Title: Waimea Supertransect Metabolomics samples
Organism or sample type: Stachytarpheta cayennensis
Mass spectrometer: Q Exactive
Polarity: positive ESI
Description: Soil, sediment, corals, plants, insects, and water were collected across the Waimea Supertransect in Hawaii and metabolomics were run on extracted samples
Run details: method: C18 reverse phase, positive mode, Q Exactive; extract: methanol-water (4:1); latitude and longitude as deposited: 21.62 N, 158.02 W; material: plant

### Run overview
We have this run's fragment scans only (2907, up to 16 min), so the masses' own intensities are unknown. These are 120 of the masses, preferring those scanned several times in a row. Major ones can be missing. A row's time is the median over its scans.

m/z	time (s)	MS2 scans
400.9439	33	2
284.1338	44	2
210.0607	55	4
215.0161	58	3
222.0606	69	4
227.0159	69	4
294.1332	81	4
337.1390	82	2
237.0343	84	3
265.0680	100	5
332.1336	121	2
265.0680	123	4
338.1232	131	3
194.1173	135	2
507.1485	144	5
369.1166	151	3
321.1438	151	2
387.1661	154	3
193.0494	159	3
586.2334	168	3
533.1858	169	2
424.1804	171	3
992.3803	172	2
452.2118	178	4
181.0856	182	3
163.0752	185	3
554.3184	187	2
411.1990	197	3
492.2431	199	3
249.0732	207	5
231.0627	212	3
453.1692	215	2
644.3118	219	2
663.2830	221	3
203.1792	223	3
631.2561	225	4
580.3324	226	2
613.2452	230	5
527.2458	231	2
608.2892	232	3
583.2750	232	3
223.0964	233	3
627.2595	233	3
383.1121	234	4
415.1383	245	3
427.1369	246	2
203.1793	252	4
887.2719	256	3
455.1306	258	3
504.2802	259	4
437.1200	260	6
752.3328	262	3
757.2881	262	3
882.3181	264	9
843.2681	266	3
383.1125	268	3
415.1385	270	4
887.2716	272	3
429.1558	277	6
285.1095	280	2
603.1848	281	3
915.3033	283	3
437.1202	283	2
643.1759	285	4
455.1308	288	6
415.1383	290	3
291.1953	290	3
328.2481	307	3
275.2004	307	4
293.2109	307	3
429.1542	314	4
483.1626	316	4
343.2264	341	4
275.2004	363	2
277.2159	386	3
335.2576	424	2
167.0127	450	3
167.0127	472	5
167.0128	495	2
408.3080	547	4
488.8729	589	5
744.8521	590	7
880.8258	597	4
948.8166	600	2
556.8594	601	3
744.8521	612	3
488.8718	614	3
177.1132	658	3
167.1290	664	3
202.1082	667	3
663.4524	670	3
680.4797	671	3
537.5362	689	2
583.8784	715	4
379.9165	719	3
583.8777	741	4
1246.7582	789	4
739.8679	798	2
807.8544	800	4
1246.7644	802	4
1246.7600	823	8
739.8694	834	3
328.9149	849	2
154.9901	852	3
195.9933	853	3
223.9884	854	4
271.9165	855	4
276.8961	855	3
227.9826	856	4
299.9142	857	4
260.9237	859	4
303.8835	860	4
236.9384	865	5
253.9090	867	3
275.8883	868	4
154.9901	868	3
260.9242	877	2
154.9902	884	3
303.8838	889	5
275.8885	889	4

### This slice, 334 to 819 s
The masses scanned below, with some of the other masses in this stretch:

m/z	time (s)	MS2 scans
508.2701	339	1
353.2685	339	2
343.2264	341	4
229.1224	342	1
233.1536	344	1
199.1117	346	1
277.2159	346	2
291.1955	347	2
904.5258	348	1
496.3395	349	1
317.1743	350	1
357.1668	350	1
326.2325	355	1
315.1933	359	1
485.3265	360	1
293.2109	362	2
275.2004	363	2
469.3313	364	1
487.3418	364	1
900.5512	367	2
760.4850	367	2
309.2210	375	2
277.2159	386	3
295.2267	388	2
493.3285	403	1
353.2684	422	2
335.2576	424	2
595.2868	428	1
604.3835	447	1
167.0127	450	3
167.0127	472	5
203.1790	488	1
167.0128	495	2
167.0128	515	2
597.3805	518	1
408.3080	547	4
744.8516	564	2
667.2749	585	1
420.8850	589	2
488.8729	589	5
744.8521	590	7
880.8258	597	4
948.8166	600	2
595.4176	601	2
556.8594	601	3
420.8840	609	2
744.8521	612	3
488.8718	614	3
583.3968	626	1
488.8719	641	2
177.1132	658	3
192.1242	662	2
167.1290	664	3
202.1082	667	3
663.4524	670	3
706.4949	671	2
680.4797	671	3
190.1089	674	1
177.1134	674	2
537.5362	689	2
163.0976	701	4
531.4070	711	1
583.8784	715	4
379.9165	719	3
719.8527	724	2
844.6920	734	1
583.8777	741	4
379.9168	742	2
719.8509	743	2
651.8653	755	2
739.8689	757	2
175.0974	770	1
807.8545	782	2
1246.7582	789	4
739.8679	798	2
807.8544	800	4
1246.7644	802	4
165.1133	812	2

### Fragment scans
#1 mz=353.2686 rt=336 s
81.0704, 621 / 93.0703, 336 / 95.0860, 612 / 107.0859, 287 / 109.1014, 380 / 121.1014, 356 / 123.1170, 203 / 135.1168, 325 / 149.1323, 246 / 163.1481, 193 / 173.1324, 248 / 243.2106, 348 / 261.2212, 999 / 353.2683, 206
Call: The ion is C21H37O4+. Class: Fatty Acyls.
Fragment ions: 81.0704 C6H9+; 93.0703 C7H9+; 95.0860 C7H11+; 107.0859 C8H11+; 109.1014 C8H13+; 121.1014 C9H13+; 123.1170 C9H15+; 135.1168 C10H15+; 149.1323 C11H17+; 163.1481 C12H19+; 173.1324 C13H17+; 243.2106 C18H27+; 261.2212 C18H29O+ loss of C3H8O3; 353.2683 C21H37O4+ precursor

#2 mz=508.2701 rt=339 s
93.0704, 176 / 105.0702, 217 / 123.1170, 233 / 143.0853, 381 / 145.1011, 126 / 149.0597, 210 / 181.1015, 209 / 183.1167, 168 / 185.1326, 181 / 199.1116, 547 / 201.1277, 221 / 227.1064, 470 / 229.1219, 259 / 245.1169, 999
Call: Low-mass fragments fit 145.1011 C11H13+, 143.0853 C11H11+, 123.1170 C9H15+, 105.0702 C8H9+, 93.0704 C7H9+. Tentative formulas, best first: C30H38NO6+, score 0.22.

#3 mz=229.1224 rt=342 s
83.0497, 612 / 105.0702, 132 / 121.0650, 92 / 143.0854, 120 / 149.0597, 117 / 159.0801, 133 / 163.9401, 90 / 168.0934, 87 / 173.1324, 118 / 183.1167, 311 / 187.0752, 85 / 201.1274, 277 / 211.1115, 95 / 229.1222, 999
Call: The ion is C15H17O2+.
Fragment ions: 83.0497 C5H7O+; 105.0702 C8H9+; 121.0650 C8H9O+; 143.0854 C11H11+ loss of C4H6O2; 149.0597 C9H9O2+ loss of C6H8; 159.0801 C11H11O+ loss of C4H6O; 168.0934 C13H12+•; 173.1324 C13H17+ loss of C2O2; 183.1167 C14H15+ loss of CH2O2; 187.0752 C12H11O2+ loss of C3H6; 201.1274 C14H17O+ loss of CO; 211.1115 C15H15O+ loss of H2O; 229.1222 C15H17O2+ precursor

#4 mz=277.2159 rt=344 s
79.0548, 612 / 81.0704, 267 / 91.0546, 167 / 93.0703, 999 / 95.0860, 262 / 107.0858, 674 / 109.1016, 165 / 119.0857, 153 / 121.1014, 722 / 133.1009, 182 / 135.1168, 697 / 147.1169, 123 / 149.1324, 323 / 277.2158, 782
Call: The ion is C18H29O2+.
Fragment ions: 79.0548 C6H7+; 81.0704 C6H9+; 91.0546 C7H7+; 93.0703 C7H9+; 95.0860 C7H11+; 107.0858 C8H11+; 109.1016 C8H13+; 119.0857 C9H11+; 121.1014 C9H13+; 133.1009 C10H13+; 135.1168 C10H15+; 147.1169 C11H15+; 149.1324 C11H17+; 277.2158 C18H29O2+ precursor

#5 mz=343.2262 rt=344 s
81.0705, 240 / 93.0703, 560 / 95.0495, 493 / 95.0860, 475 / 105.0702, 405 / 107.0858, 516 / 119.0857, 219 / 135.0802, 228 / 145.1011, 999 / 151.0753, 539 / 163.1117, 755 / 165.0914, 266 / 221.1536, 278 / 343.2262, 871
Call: The ion is C22H31O3+.
Fragment ions: 81.0705 C6H9+; 93.0703 C7H9+; 95.0495 C6H7O+; 95.0860 C7H11+; 105.0702 C8H9+; 107.0858 C8H11+; 119.0857 C9H11+; 135.0802 C9H11O+; 145.1011 C11H13+; 151.0753 C9H11O2+; 163.1117 C11H15O+; 165.0914 C10H13O2+; 221.1536 C14H21O2+; 343.2262 C22H31O3+ precursor

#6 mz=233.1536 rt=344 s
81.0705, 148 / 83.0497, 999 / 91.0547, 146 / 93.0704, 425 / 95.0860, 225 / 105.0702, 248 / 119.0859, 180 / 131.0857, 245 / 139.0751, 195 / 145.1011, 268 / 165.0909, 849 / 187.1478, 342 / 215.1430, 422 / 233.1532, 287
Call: The ion is C15H21O2+.
Fragment ions: 81.0705 C6H9+; 83.0497 C5H7O+; 91.0547 C7H7+; 93.0704 C7H9+; 95.0860 C7H11+; 105.0702 C8H9+; 119.0859 C9H11+; 131.0857 C10H11+; 139.0751 C8H11O2+ loss of C7H10; 145.1011 C11H13+ loss of C4H8O2; 165.0909 C10H13O2+ loss of C5H8; 187.1478 C14H19+ loss of CH2O2; 215.1430 C15H19O+ loss of H2O; 233.1532 C15H21O2+ precursor
Candidates for C15H20O2 [M+H]+, with the chance of each: C=C1C(=O)OC2CC3(C)CCCC(=C)C3CC12 (48%); not listed (52%)

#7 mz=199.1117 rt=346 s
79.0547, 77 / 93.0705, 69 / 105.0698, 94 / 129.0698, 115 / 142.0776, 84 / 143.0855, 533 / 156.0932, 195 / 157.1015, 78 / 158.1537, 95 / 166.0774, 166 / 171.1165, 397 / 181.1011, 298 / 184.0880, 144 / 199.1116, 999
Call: The ion is C14H15O+.
Fragment ions: 79.0547 C6H7+; 93.0705 C7H9+; 105.0698 C8H9+ loss of C6H6O; 129.0698 C10H9+ loss of C4H6O; 142.0776 C11H10+•; 143.0855 C11H11+ loss of C3H4O; 156.0932 C12H12+•; 157.1015 C12H13+ loss of C2H2O; 166.0774 C13H10+•; 171.1165 C13H15+ loss of CO; 181.1011 C14H13+ loss of H2O; 184.0880 C13H12O+•; 199.1116 C14H15O+ precursor

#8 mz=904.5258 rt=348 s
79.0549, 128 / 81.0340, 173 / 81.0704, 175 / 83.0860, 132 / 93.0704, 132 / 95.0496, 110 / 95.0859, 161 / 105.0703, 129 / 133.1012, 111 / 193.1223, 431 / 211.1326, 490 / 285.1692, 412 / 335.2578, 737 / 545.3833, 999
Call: Likely formula C45H74O17 ([M+NH4]+, ion C45H78NO17+).
Fragment ions: 79.0549 C6H7+; 81.0340 C5H5O+; 81.0704 C6H9+; 83.0860 C6H11+; 93.0704 C7H9+; 95.0496 C6H7O+; 95.0859 C7H11+; 105.0703 C8H9+; 133.1012 C10H13+; 193.1223 C12H17O2+; 211.1326 C12H19O3+; 285.1692 C15H25O5+; 335.2578 C21H35O3+; 545.3833 C33H53O6+

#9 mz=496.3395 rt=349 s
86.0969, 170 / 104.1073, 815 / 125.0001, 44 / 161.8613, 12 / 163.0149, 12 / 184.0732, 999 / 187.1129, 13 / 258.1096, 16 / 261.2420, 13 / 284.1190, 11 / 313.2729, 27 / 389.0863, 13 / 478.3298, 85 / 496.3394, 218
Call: Lipid: LPC 16:0 (C24H50NO7P, [M+H]+). Branching and the place of the chain on the backbone are not determined.
Fragment ions: 86.0969 C5H12N+; 104.1073 C5H14NO+; 125.0001 C2H6O4P+; 184.0732 C5H15NO4P+; 478.3298 C24H49NO6P+ loss of H2O; 496.3394 C24H51NO7P+ precursor

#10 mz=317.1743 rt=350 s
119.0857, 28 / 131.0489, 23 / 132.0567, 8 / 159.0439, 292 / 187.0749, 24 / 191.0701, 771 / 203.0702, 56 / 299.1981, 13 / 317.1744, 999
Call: Likely formula C19H24O4 ([M+H]+, ion C19H25O4+).
Fragment ions: 159.0439 C10H7O2+; 191.0701 C11H11O3+; 203.0702 C12H11O3+; 317.1744 C19H25O4+ precursor

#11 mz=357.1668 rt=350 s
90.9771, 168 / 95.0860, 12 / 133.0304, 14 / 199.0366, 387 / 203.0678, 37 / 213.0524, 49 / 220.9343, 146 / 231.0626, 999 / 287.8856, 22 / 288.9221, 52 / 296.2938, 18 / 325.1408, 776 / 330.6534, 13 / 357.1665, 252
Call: Ion formula probably C19H26NaO5+.
Fragment ions: 199.0366 C10H8NaO3+; 213.0524 C11H10NaO3+; 231.0626 C11H12NaO4+; 325.1408 C18H22NaO4+ loss of CH4O; 357.1665 C19H26NaO5+ precursor

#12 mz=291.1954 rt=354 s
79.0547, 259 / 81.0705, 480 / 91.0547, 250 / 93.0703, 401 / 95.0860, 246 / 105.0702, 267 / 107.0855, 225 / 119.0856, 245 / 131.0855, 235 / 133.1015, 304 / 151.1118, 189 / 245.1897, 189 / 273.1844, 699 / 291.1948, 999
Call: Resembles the [M+H]+ spectrum of 8-[3-oxo-2-[(E)-pent-2-enyl]cyclopenten-1-yl]octanoic acid (CCC=CCC1=C(CCCCCCCC(=O)O)CCC1=O, m/z 293.2111); the precursor differs by -H2. Ion C18H27O3+, neutral C18H26O3. Reads as two fewer hydrogens (one more ring or double bond). The formula is firmer than the structure.
Fragment ions: 79.0547 C6H7+; 81.0705 C6H9+; 91.0547 C7H7+; 93.0703 C7H9+; 95.0860 C7H11+; 105.0702 C8H9+; 107.0855 C8H11+; 119.0856 C9H11+; 131.0855 C10H11+; 133.1015 C10H13+; 245.1897 C17H25O+ loss of CH2O2; 273.1844 C18H25O2+ loss of H2O; 291.1948 C18H27O3+ precursor

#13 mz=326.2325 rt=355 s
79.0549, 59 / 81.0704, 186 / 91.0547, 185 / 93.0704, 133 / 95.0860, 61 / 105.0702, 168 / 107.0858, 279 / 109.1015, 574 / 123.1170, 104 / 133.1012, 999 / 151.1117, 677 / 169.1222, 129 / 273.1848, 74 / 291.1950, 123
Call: The ion is C18H32NO4+.
Fragment ions: 79.0549 C6H7+; 81.0704 C6H9+; 91.0547 C7H7+; 93.0704 C7H9+; 95.0860 C7H11+; 105.0702 C8H9+; 107.0858 C8H11+; 109.1015 C8H13+; 123.1170 C9H15+; 133.1012 C10H13+; 151.1117 C10H15O+; 169.1222 C10H17O2+; 273.1848 C18H25O2+ loss of 2 H2O + NH3; 291.1950 C18H27O3+ loss of H2O + NH3

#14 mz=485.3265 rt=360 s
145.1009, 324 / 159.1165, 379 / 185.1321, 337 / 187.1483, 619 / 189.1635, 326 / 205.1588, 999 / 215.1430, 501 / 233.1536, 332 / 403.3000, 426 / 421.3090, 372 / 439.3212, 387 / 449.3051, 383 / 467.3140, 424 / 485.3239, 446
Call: The ion is C30H45O5+.
Fragment ions: 145.1009 C11H13+; 159.1165 C12H15+; 185.1321 C14H17+; 187.1483 C14H19+; 189.1635 C14H21+; 205.1588 C14H21O+; 215.1430 C15H19O+; 233.1536 C15H21O2+; 403.3000 C29H39O+; 439.3212 C29H43O3+ loss of CH2O2; 449.3051 C30H41O3+ loss of 2 H2O; 485.3239 C30H45O5+ precursor

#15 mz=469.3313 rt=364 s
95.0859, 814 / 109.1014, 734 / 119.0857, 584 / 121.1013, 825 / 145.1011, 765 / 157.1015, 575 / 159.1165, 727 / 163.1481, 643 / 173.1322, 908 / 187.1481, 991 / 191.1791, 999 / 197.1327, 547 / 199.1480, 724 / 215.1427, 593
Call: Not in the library, but it fragments like Machaerogenin (CC1(CO)CC2C3=CCC4C5(C)CCC(O)C(C)(C)C5CCC4(C)C3(C)CCC23CC1OC3=O) offset by -2.0157 = -H2. Likely C30H44O4, observed as [M+H]+. The link is tentative.
Fragment ions: 95.0859 C7H11+; 109.1014 C8H13+; 119.0857 C9H11+; 121.1013 C9H13+; 145.1011 C11H13+; 157.1015 C12H13+; 159.1165 C12H15+; 163.1481 C12H19+; 173.1322 C13H17+; 187.1481 C14H19+; 191.1791 C14H23+; 197.1327 C15H17+; 199.1480 C15H19+; 215.1427 C15H19O+

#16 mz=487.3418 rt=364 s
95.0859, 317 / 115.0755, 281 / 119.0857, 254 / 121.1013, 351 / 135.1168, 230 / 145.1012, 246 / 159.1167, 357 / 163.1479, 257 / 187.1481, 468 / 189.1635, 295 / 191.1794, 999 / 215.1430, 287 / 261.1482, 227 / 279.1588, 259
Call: Likely formula C30H46O5 ([M+H]+, ion C30H47O5+).
Fragment ions: 95.0859 C7H11+; 115.0755 C6H11O2+; 119.0857 C9H11+; 121.1013 C9H13+; 135.1168 C10H15+; 145.1012 C11H13+; 159.1167 C12H15+; 163.1479 C12H19+; 187.1481 C14H19+; 189.1635 C14H21+; 191.1794 C14H23+; 215.1430 C15H19O+; 261.1482 C16H21O3+; 279.1588 C16H23O4+

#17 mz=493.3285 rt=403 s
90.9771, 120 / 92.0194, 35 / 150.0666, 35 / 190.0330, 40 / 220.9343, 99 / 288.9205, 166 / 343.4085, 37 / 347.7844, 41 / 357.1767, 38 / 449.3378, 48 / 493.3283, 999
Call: The ion is C30H46NaO4+. Another ion of the same compound would help confirm this.

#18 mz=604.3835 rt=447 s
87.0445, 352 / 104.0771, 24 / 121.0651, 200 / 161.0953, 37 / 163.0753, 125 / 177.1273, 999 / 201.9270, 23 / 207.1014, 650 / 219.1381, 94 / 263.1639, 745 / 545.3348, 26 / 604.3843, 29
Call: Likely Cc1cc(CCC(=O)OCCOCCOCCOC(=O)CCc2cc(C)c(O)c(C(C)(C)C)c2)cc(C(C)(C)C)c1O (C34H50O8, [M+NH4]+). Class: Benzene and substituted derivatives.
Fragment ions: 87.0445 C4H7O2+; 121.0651 C8H9O+; 163.0753 C10H11O2+; 177.1273 C12H17O+ (*Cc1cc(C)c(O)c(C(C)(C)C)c1); 207.1014 C12H15O3+; 219.1381 C14H19O2+ (*C(=O)CCc1cc(C)c(O)c(C(C)(C)C)c1); 263.1639 C16H23O3+ (*CCOC(=O)CCc1cc(C)c(O)c(C(C)(C)C)c1); 604.3843 C34H54NO8+ precursor
Candidates for C34H50O8 [M+NH4]+, with the chance of each: Cc1cc(CCC(=O)OCCOCCOCCOC(=O)CCc2cc(C)c(O)c(C(C)(C)C)c2)cc(C(C)(C)C)c1O (85%); not listed (15%)

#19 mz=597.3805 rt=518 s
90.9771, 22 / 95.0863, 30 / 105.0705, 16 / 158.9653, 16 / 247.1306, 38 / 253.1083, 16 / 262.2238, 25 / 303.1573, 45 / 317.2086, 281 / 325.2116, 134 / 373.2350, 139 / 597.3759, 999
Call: Low-mass fragments fit 105.0705 C8H9+, 95.0863 C7H11+.

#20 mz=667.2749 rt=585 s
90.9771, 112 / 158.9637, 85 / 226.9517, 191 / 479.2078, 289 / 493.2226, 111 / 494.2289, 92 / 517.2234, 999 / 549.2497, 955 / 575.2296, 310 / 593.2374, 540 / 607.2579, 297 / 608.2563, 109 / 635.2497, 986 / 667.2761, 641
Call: Ion formula probably C37H39N4O8+. This scan alone may not settle the call.
Fragment ions: 494.2289 C27H32N3O6+; 575.2296 C34H31N4O5+ loss of C3H8O3; 635.2497 C36H35N4O7+ loss of CH4O; 667.2761 C37H39N4O8+ precursor

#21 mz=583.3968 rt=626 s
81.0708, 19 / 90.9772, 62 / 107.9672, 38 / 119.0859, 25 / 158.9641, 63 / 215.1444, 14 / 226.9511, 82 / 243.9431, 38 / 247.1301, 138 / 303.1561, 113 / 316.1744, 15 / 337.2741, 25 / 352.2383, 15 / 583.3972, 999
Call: Low-mass fragments fit 119.0859 C9H11+.

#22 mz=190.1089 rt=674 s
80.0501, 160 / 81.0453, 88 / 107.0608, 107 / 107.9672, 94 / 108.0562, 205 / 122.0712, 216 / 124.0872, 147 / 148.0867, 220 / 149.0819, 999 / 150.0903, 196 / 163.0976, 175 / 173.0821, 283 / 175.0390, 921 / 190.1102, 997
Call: The ion is C9H12N5+.
Fragment ions: 80.0501 C5H6N+; 81.0453 C4H5N2+; 107.0608 C6H7N2+ loss of C3H5N3; 108.0562 C5H6N3+ loss of C4H6N2; 122.0712 C6H8N3+ loss of C3H4N2; 124.0872 C6H10N3+ loss of C3H2N2; 148.0867 C8H10N3+ loss of CH2N2; 149.0819 C7H9N4+ loss of C2H3N; 150.0903 C7H10N4+•; 163.0976 C8H11N4+ loss of HCN; 173.0821 C9H9N4+ loss of NH3; 190.1102 C9H12N5+ precursor

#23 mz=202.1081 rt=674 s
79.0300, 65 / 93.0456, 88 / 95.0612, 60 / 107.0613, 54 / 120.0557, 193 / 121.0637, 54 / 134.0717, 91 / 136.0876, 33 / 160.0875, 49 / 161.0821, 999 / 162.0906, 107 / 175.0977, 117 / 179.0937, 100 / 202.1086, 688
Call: The ion is C10H12N5+.
Fragment ions: 79.0300 C4H3N2+; 93.0456 C5H5N2+; 95.0612 C5H7N2+; 107.0613 C6H7N2+ loss of C4H5N3; 120.0557 C6H6N3+ loss of C4H6N2; 134.0717 C7H8N3+ loss of C3H4N2; 160.0875 C9H10N3+ loss of CH2N2; 161.0821 C8H9N4+ loss of C2H3N; 162.0906 C8H10N4+•; 175.0977 C9H11N4+ loss of HCN; 202.1086 C10H12N5+ precursor

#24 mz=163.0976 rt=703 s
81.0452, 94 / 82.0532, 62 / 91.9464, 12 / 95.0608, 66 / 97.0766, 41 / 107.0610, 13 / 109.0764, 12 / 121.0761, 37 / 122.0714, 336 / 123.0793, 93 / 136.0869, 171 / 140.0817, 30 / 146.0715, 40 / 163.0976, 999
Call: The ion is C8H11N4+.
Fragment ions: 81.0452 C4H5N2+ loss of C4H6N2; 95.0608 C5H7N2+ loss of C3H4N2; 97.0766 C5H9N2+ loss of C3H2N2; 107.0610 C6H7N2+ loss of C2H4N2; 121.0761 C7H9N2+ loss of CH2N2; 122.0714 C6H8N3+ loss of C2H3N; 123.0793 C6H9N3+•; 136.0869 C7H10N3+ loss of HCN; 146.0715 C8H8N3+ loss of NH3; 163.0976 C8H11N4+ precursor

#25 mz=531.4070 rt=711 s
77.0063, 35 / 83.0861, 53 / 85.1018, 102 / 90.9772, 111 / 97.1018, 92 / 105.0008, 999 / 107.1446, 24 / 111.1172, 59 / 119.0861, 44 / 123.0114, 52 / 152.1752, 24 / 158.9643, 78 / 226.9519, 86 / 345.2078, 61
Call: Likely formula C30H58O5S ([M+H]+, ion C30H59O5S+).
Fragment ions: 83.0861 C6H11+; 85.1018 C6H13+; 97.1018 C7H13+; 105.0008 C3H5O2S+; 111.1172 C8H15+; 119.0861 C9H11+; 123.0114 C3H7O3S+
Candidates for C30H58O5S [M+H]+, with the chance of each: Didodecyl 3,3'-sulphinylbispropionate, CCCCCCCCCCCCOC(=O)CC[S+]([O-])CCC(=O)OCCCCCCCCCCCC (20%); CCCCCCCCCCCCOC(=O)CCSCC(O)C(=O)OCCCCCCCCCCCC (7%); CCCCCCCCCCCCOC(=O)CCSCCC(=O)OCCCCCCCCCCCCO (in silico) (6%); CCCCCCCCCCCCOC(=O)CCSCCC(=O)OCCCCCCC(O)CCCCC (5%); not listed (62%)

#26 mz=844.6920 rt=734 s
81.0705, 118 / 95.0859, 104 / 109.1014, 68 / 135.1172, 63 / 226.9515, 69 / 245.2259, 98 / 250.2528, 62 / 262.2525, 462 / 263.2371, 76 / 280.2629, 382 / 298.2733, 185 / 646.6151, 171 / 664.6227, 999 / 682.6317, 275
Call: Low-mass fragments fit 135.1172 C10H15+, 109.1014 C8H13+, 95.0859 C7H11+, 81.0705 C6H9+.

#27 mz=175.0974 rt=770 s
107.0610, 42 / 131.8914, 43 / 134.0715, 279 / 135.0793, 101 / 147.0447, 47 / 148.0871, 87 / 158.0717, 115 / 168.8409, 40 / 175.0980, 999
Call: The ion is C9H11N4+.
Fragment ions: 107.0610 C6H7N2+ loss of C3H4N2; 134.0715 C7H8N3+ loss of C2H3N; 135.0793 C7H9N3+•; 148.0871 C8H10N3+ loss of HCN; 158.0717 C9H8N3+ loss of NH3; 175.0980 C9H11N4+ precursor

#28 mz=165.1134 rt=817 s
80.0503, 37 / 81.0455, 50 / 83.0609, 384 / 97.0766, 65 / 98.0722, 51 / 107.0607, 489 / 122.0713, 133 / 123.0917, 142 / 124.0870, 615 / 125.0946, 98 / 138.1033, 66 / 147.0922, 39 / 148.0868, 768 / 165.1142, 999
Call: The ion is C8H13N4+.
Fragment ions: 80.0503 C5H6N+ loss of C3H7N3; 81.0455 C4H5N2+ loss of C4H8N2; 83.0609 C4H7N2+ loss of C4H6N2; 97.0766 C5H9N2+ loss of C3H4N2; 98.0722 C4H8N3+ loss of C4H5N; 107.0607 C6H7N2+ loss of C2H6N2; 122.0713 C6H8N3+ loss of C2H5N; 123.0917 C7H11N2+ loss of CH2N2; 124.0870 C6H10N3+ loss of C2H3N; 138.1033 C7H12N3+ loss of HCN; 148.0868 C8H10N3+ loss of NH3; 165.1142 C8H13N4+ precursor

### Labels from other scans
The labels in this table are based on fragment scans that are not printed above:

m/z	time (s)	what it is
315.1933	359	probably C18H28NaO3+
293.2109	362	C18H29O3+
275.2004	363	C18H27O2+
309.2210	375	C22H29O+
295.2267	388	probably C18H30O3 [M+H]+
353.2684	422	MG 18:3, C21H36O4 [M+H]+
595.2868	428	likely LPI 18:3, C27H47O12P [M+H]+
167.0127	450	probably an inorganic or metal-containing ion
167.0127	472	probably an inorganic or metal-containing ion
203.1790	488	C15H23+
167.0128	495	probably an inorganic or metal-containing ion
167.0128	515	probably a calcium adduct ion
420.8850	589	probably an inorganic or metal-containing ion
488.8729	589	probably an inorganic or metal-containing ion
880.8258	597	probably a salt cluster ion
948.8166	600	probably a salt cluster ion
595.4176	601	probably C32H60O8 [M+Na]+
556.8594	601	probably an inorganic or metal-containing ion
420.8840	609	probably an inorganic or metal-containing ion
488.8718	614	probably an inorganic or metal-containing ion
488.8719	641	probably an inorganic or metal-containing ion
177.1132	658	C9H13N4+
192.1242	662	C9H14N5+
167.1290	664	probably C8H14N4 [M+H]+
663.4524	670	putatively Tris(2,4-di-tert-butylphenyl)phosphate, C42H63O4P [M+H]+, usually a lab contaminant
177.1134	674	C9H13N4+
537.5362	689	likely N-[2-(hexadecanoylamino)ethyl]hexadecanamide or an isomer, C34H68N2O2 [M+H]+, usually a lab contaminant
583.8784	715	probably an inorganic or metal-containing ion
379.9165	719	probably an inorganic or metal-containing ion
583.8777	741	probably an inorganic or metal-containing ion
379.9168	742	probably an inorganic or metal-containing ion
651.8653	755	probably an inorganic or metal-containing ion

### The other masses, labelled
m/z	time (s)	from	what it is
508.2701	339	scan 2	unknown
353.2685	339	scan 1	C21H37O4+
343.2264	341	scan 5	C22H31O3+
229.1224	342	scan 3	C15H17O2+
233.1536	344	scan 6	C15H21O2+
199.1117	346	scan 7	C14H15O+
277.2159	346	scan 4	C18H29O2+
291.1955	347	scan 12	probably C18H26O3 [M+H]+
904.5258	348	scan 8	probably C45H74O17 [M+NH4]+
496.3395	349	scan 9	LPC 16:0, C24H50NO7P [M+H]+
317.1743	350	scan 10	probably C19H24O4 [M+H]+
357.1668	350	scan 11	tentatively C19H26NaO5+
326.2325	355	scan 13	C18H32NO4+
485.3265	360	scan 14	C30H45O5+
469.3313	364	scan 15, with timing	probably [M+H-H2O]+ of the molecule that gives 487.3418 (C30H46O5)
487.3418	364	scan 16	probably C30H46O5 [M+H]+
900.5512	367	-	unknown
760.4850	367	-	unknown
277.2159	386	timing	probably [M+H-H2O]+ of the molecule that gives 295.2267 (C18H30O3)
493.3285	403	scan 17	probably C30H46NaO4+
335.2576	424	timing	probably [M+H-H2O]+ of the molecule that gives 353.2684 (MG 18:3)
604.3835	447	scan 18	likely Cc1cc(CCC(=O)OCCOCCOCCOC(=O)CCc2cc(C)c(O)c(C(C)(C)C)c2)cc(C(C)(C)C)c1O, C34H50O8 [M+NH4]+, usually a lab contaminant
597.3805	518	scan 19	unknown
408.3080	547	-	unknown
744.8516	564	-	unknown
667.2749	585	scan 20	tentatively C37H39N4O8+
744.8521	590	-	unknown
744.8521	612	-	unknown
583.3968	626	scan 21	unknown
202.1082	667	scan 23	C10H12N5+
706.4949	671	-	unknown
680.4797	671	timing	probably [M+NH4]+ of the molecule that gives 663.4524 (putatively Tris(2,4-di-tert-butylphenyl)phosphate), usually a lab contaminant
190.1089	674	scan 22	C9H12N5+
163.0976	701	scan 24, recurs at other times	C8H11N4+ (perhaps background, or a peak's tail)
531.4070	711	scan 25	probably C30H58O5S [M+H]+
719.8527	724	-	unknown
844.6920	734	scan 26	unknown
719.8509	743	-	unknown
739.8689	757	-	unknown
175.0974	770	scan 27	C9H11N4+
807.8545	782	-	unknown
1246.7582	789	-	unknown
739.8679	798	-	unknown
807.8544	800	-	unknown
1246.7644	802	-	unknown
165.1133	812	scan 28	C8H13N4+

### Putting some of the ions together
- At 364 s, 2 masses probably come from one molecule, C30H46O5: 487.3418 [M+H]+ and 469.3313 [M+H-H2O]+.
- At 388 s, 2 masses probably come from one molecule, C18H30O3: 295.2267 [M+H]+ and 277.2159 [M+H-H2O]+.
- At 422 s, 2 masses probably come from one molecule, MG 18:3 (C21H36O4): 353.2684 [M+H]+ and 335.2576 [M+H-H2O]+.
- At 670 s, 2 masses probably come from one molecule, putatively Tris(2,4-di-tert-butylphenyl)phosphate (C42H63O4P), usually a lab contaminant: 663.4524 [M+H]+ and 680.4797 [M+NH4]+.